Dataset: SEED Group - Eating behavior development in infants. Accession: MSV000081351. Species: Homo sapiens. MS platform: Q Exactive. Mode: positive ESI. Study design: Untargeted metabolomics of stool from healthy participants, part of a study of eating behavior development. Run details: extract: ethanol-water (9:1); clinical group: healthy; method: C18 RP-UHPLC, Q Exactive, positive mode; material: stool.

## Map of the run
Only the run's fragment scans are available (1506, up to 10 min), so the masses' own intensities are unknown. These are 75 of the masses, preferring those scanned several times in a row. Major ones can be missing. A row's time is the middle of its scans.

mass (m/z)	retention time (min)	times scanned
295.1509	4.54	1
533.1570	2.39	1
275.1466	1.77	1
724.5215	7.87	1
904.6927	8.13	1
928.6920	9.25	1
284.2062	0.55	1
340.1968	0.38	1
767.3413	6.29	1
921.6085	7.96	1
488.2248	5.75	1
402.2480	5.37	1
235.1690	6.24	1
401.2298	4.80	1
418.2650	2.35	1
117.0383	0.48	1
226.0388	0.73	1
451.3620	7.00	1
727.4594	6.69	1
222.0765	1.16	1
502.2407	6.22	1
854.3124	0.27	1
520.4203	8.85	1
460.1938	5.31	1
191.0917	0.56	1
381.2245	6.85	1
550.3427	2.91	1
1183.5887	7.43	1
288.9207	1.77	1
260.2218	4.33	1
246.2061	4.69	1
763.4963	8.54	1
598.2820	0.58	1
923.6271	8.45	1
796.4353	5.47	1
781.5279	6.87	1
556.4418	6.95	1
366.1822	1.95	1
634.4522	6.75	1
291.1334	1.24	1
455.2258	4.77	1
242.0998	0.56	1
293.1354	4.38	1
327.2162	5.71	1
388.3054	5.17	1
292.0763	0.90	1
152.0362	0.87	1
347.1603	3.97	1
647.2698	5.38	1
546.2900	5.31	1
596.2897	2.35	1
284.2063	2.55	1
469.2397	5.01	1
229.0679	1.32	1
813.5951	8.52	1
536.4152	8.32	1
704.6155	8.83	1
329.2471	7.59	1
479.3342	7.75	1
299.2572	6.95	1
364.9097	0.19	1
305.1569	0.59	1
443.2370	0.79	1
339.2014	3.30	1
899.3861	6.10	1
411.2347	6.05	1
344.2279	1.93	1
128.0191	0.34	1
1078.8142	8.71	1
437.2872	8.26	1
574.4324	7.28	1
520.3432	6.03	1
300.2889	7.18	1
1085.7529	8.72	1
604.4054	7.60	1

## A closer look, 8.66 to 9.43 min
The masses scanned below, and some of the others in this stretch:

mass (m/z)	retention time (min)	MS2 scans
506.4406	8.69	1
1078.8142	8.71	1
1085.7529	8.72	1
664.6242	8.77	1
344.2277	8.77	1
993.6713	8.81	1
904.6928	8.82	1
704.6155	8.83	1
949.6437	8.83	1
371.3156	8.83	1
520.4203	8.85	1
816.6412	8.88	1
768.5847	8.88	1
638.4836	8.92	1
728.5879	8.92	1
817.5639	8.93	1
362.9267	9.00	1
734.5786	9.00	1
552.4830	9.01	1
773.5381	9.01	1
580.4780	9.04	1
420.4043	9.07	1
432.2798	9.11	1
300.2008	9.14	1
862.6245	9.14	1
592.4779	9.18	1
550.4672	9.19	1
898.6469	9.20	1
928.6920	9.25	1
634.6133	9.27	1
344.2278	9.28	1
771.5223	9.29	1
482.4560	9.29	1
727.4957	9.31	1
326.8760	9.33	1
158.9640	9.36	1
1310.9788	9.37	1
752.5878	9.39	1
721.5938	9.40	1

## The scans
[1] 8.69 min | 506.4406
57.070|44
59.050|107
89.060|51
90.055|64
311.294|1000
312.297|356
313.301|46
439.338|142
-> Tentative composition C28H60NO6+. Much of the strong signal is not assigned to this ion.

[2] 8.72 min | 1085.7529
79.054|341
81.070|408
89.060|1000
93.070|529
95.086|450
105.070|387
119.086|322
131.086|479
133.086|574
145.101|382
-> [M+Na]+ of C54H110O19; a weak lead is CCCCCCCCCCCCCCCCCCOCCOCCOCCOCCOCCOCCOCCOCCOCCOCCOCCOCCOCCOCCOCCOCCOCCOCCO or something close to it. (p = 0.50). Class: Organooxygen compounds. This ion alone may not settle the call.
Assigned peaks: 79.054 C6H7+; 81.070 C6H9+; 89.060 C4H9O2+; 93.070 C7H9+; 95.086 C7H11+; 105.070 C8H9+; 119.086 C9H11+; 131.086 C10H11+; 145.101 C11H13+

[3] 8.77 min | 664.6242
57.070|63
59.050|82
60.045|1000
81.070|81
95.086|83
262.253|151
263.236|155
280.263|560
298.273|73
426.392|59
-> Probably Cer 42:1;O4, C42H83NO5, as [M+H-H2O]+. (p = 0.77).
Assigned peaks: 57.070 C4H9+; 59.050 C3H7O+; 60.045 C2H6NO+; 81.070 C6H9+; 95.086 C7H11+; 262.253 C18H32N+; 263.236 C18H31O+; 280.263 C18H34NO+; 298.273 C18H36NO2+; 426.392 C26H52NO3+

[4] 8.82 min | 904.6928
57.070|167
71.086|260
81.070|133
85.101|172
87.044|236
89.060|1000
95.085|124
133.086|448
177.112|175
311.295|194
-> Ion C46H98NO15+, likely [M+NH4]+ of C46H94O15; structure open. (p = 0.90).
Assigned peaks: 57.070 C4H9+; 71.086 C5H11+; 81.070 C6H9+; 85.101 C6H13+; 87.044 C4H7O2+; 89.060 C4H9O2+; 95.085 C7H11+; 177.112 C8H17O4+; 311.295 C20H39O2+
Chance of each structure for C46H94O15 [M+NH4]+: CCCCCCCCCCCCCCCCCCOCCOCCOCCOCCOCCOCCOCCOCCOCCOCCOCCOCCOCCOCCO 49%; not listed 51%

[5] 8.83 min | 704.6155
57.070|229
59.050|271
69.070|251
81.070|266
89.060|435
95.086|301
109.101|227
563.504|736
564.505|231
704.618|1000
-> Tentatively the lipid Cer 42:1;O4 (C42H83NO5, [M+Na]+). This ion alone may not settle the call. (p = 0.55).
Assigned peaks: 57.070 C4H9+; 59.050 C3H7O+; 69.070 C5H9+; 81.070 C6H9+; 95.086 C7H11+; 109.101 C8H13+; 563.504 C36H67O4+; 704.618 precursor

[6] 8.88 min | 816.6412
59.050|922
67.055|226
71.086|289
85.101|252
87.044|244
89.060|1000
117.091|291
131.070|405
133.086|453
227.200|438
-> [M+NH4]+ of C42H86O13; a weak lead is CCCCCCCCCCCCCCCCCCOCCOCCOCCOCCOCCOCCOCCOCCOCCOCCOCCOCCO or something close to it. (p = 0.50).
Assigned peaks: 59.050 C3H7O+; 67.055 C5H7+; 71.086 C5H11+; 85.101 C6H13+; 87.044 C4H7O2+; 89.060 C4H9O2+; 117.091 C6H13O2+; 131.070 C6H11O3+; 227.200 C14H27O2+
Chance of each structure for C42H86O13 [M+NH4]+: CCCCCCCCCCCCCCCCCCOCCOCCOCCOCCOCCOCCOCCOCCOCCOCCOCCOCCO 18%; not listed 82%

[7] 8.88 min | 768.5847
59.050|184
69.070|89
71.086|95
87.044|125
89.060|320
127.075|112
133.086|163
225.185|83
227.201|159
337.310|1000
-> [M+NH4]+ of C40H78O12; a weak lead is CCCCCCCCCCCC(=O)OCCOCCOCCOCCOCCOCCOCCOCCOCCOC(=O)CCCCCCCCC or something close to it. A better scan would help confirm this. (p = 0.51).
Assigned peaks: 59.050 C3H7O+; 69.070 C5H9+; 71.086 C5H11+; 87.044 C4H7O2+; 89.060 C4H9O2+; 127.075 C7H11O2+; 225.185 C14H25O2+; 227.201 C14H27O2+; 337.310 C22H41O2+
Chance of each structure for C40H78O12 [M+NH4]+: CCCCCCCCCCCC(=O)OCCOCCOCCOCCOCCOCCOCCOCCOCCOC(=O)CCCCCCCCC 36%; CCCCCCCCCCCCCC(=O)OCCOCCOCCOCCOCCOCCOCCOCCOCCOC(=O)CCCCCCC (in silico) 7%; not listed 57%

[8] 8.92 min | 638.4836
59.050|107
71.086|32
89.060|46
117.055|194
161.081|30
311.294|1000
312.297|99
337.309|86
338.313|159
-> [M+NH4]+ of C33H64O10; a weak lead is CCCCCCCCCCCCCCCCCC(=O)OCCOCCOCCOCCOCCOCCOCCC(=O)O or something close to it. (p = 0.63).
Assigned peaks: 59.050 C3H7O+; 89.060 C4H9O2+; 117.055 C5H9O3+; 311.294 C20H39O2+; 337.309 C22H41O2+

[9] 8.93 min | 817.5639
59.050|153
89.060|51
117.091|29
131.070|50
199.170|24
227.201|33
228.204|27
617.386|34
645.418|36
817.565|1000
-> [M+Na]+ of C42H82O13; a weak lead is CCCCCCCCCCCC(=O)OCCOCCOCCOCCOCCOCCOCCOCCOCCOCCOC(=O)CCCCCCCCC or something close to it. (p = 0.64).
Assigned peaks: 59.050 C3H7O+; 89.060 C4H9O2+; 117.091 C6H13O2+; 131.070 C6H11O3+; 199.170 C12H23O2+; 227.201 C14H27O2+; 617.386 C30H58NaO11+; 645.418 C32H62NaO11+ (C10H20O2 lost); 817.565 precursor

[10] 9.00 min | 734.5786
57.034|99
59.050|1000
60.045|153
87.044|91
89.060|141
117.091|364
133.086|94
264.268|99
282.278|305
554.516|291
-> Ion C40H80NO10+, likely [M+H]+ of C40H79NO10; structure open. A better scan would help confirm this. (p = 0.83).
Assigned peaks: 57.034 C3H5O+; 59.050 C3H7O+; 60.045 C2H6NO+; 87.044 C4H7O2+; 117.091 C6H13O2+; 264.268 C18H34N+; 282.278 C18H36NO+; 554.516 C34H68NO4+ (C6H12O6 lost)

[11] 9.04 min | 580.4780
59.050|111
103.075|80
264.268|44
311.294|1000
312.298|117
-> Likely CCCCCCCCCCCCCCCCCC(=O)OCCOCCOCCOCCOCCOCCOC or a close isomer (C31H62O8, [M+NH4]+). (p = 0.70).
Assigned peaks: 59.050 C3H7O+; 103.075 C5H11O2+; 264.268 C18H34N+; 311.294 C20H39O2+

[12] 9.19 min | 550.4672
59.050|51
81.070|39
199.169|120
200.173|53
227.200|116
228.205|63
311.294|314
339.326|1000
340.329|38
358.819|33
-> Tentative composition C30H64NO7+. A better scan would help confirm this. Much of the strong signal is not assigned to this ion.

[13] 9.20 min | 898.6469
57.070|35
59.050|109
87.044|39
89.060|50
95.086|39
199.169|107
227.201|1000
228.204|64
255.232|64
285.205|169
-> Tentative composition C46H92NO15+. (p = 0.68).
Assigned peaks: 59.050 C3H7O+; 89.060 C4H9O2+; 199.169 C12H23O2+; 227.201 C14H27O2+; 255.232 C16H31O2+; 285.205 C16H29O4+

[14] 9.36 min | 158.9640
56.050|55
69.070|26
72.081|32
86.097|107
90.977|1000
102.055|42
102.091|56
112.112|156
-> No formula scored well. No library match.

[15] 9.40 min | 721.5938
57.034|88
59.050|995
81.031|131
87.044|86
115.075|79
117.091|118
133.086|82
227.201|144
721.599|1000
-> [M+Na]+ of C42H82O7; a weak lead is CCCCCCCCCCCCCCCCCC(=O)OCCOCCOCCOCCOC(=O)CCCCCCCCCCCCCCC or something close to it. This ion alone may not settle the call. (p = 0.67).
Assigned peaks: 57.034 C3H5O+; 59.050 C3H7O+; 81.031 C3H6NaO+; 87.044 C4H7O2+; 115.075 C6H11O2+; 117.091 C6H13O2+; 227.201 C14H27O2+; 721.599 precursor

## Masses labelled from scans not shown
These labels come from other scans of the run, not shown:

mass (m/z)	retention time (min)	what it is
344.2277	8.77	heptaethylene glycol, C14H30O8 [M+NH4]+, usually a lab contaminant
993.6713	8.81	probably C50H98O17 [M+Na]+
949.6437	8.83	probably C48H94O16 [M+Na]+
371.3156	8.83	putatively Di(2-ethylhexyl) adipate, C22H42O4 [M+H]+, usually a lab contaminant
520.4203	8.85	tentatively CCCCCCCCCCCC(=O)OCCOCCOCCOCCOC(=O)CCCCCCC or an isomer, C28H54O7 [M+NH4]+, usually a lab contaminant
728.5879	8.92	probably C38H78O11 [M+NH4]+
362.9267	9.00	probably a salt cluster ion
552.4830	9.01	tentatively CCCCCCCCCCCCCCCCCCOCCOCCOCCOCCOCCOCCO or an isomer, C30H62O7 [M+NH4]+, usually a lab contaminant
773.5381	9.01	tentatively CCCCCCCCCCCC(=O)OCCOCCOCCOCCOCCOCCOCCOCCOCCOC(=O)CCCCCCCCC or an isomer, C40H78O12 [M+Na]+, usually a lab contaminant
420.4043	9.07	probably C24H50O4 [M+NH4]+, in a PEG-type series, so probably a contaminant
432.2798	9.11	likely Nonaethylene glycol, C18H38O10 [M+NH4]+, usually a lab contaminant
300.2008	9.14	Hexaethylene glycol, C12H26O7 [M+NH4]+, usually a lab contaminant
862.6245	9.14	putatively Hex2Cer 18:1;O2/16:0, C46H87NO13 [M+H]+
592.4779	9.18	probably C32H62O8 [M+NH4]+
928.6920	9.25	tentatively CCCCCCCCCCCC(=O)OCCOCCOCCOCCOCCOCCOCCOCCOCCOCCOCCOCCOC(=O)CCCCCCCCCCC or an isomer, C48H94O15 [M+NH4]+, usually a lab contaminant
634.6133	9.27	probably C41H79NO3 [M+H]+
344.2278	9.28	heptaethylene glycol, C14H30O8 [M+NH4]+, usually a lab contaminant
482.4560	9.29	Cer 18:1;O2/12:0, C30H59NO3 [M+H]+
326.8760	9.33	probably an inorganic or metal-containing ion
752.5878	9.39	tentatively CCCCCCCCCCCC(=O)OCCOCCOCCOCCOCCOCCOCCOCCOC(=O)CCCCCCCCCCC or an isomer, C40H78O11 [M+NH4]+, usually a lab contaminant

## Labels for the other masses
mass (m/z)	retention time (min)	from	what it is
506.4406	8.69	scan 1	tentatively C28H60NO6+ (the spectrum may be mixed)
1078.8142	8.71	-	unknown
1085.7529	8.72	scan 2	tentatively CCCCCCCCCCCCCCCCCCOCCOCCOCCOCCOCCOCCOCCOCCOCCOCCOCCOCCOCCOCCOCCOCCOCCOCCO or an isomer, C54H110O19 [M+Na]+, usually a lab contaminant
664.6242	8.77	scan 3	likely Cer 42:1;O4, C42H83NO5 [M+H-H2O]+
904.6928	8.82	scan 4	probably C46H94O15 [M+NH4]+
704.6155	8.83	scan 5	tentatively Cer 42:1;O4, C42H83NO5 [M+Na]+
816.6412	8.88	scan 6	tentatively CCCCCCCCCCCCCCCCCCOCCOCCOCCOCCOCCOCCOCCOCCOCCOCCOCCOCCO or an isomer, C42H86O13 [M+NH4]+, usually a lab contaminant
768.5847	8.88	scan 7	tentatively CCCCCCCCCCCC(=O)OCCOCCOCCOCCOCCOCCOCCOCCOCCOC(=O)CCCCCCCCC or an isomer, C40H78O12 [M+NH4]+, usually a lab contaminant
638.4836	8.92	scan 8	tentatively CCCCCCCCCCCCCCCCCC(=O)OCCOCCOCCOCCOCCOCCOCCC(=O)O or an isomer, C33H64O10 [M+NH4]+, usually a lab contaminant
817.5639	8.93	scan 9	tentatively CCCCCCCCCCCC(=O)OCCOCCOCCOCCOCCOCCOCCOCCOCCOCCOC(=O)CCCCCCCCC or an isomer, C42H82O13 [M+Na]+, usually a lab contaminant
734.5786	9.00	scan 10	probably C40H79NO10 [M+H]+
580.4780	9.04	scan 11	likely CCCCCCCCCCCCCCCCCC(=O)OCCOCCOCCOCCOCCOCCOC or an isomer, C31H62O8 [M+NH4]+, usually a lab contaminant
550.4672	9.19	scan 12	tentatively C30H64NO7+ (the spectrum may be mixed)
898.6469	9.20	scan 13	tentatively C46H92NO15+
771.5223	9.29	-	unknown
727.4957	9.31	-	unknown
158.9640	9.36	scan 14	unknown
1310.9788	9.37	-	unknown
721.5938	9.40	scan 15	tentatively CCCCCCCCCCCCCCCCCC(=O)OCCOCCOCCOCCOC(=O)CCCCCCCCCCCCCCC or an isomer, C42H82O7 [M+Na]+, usually a lab contaminant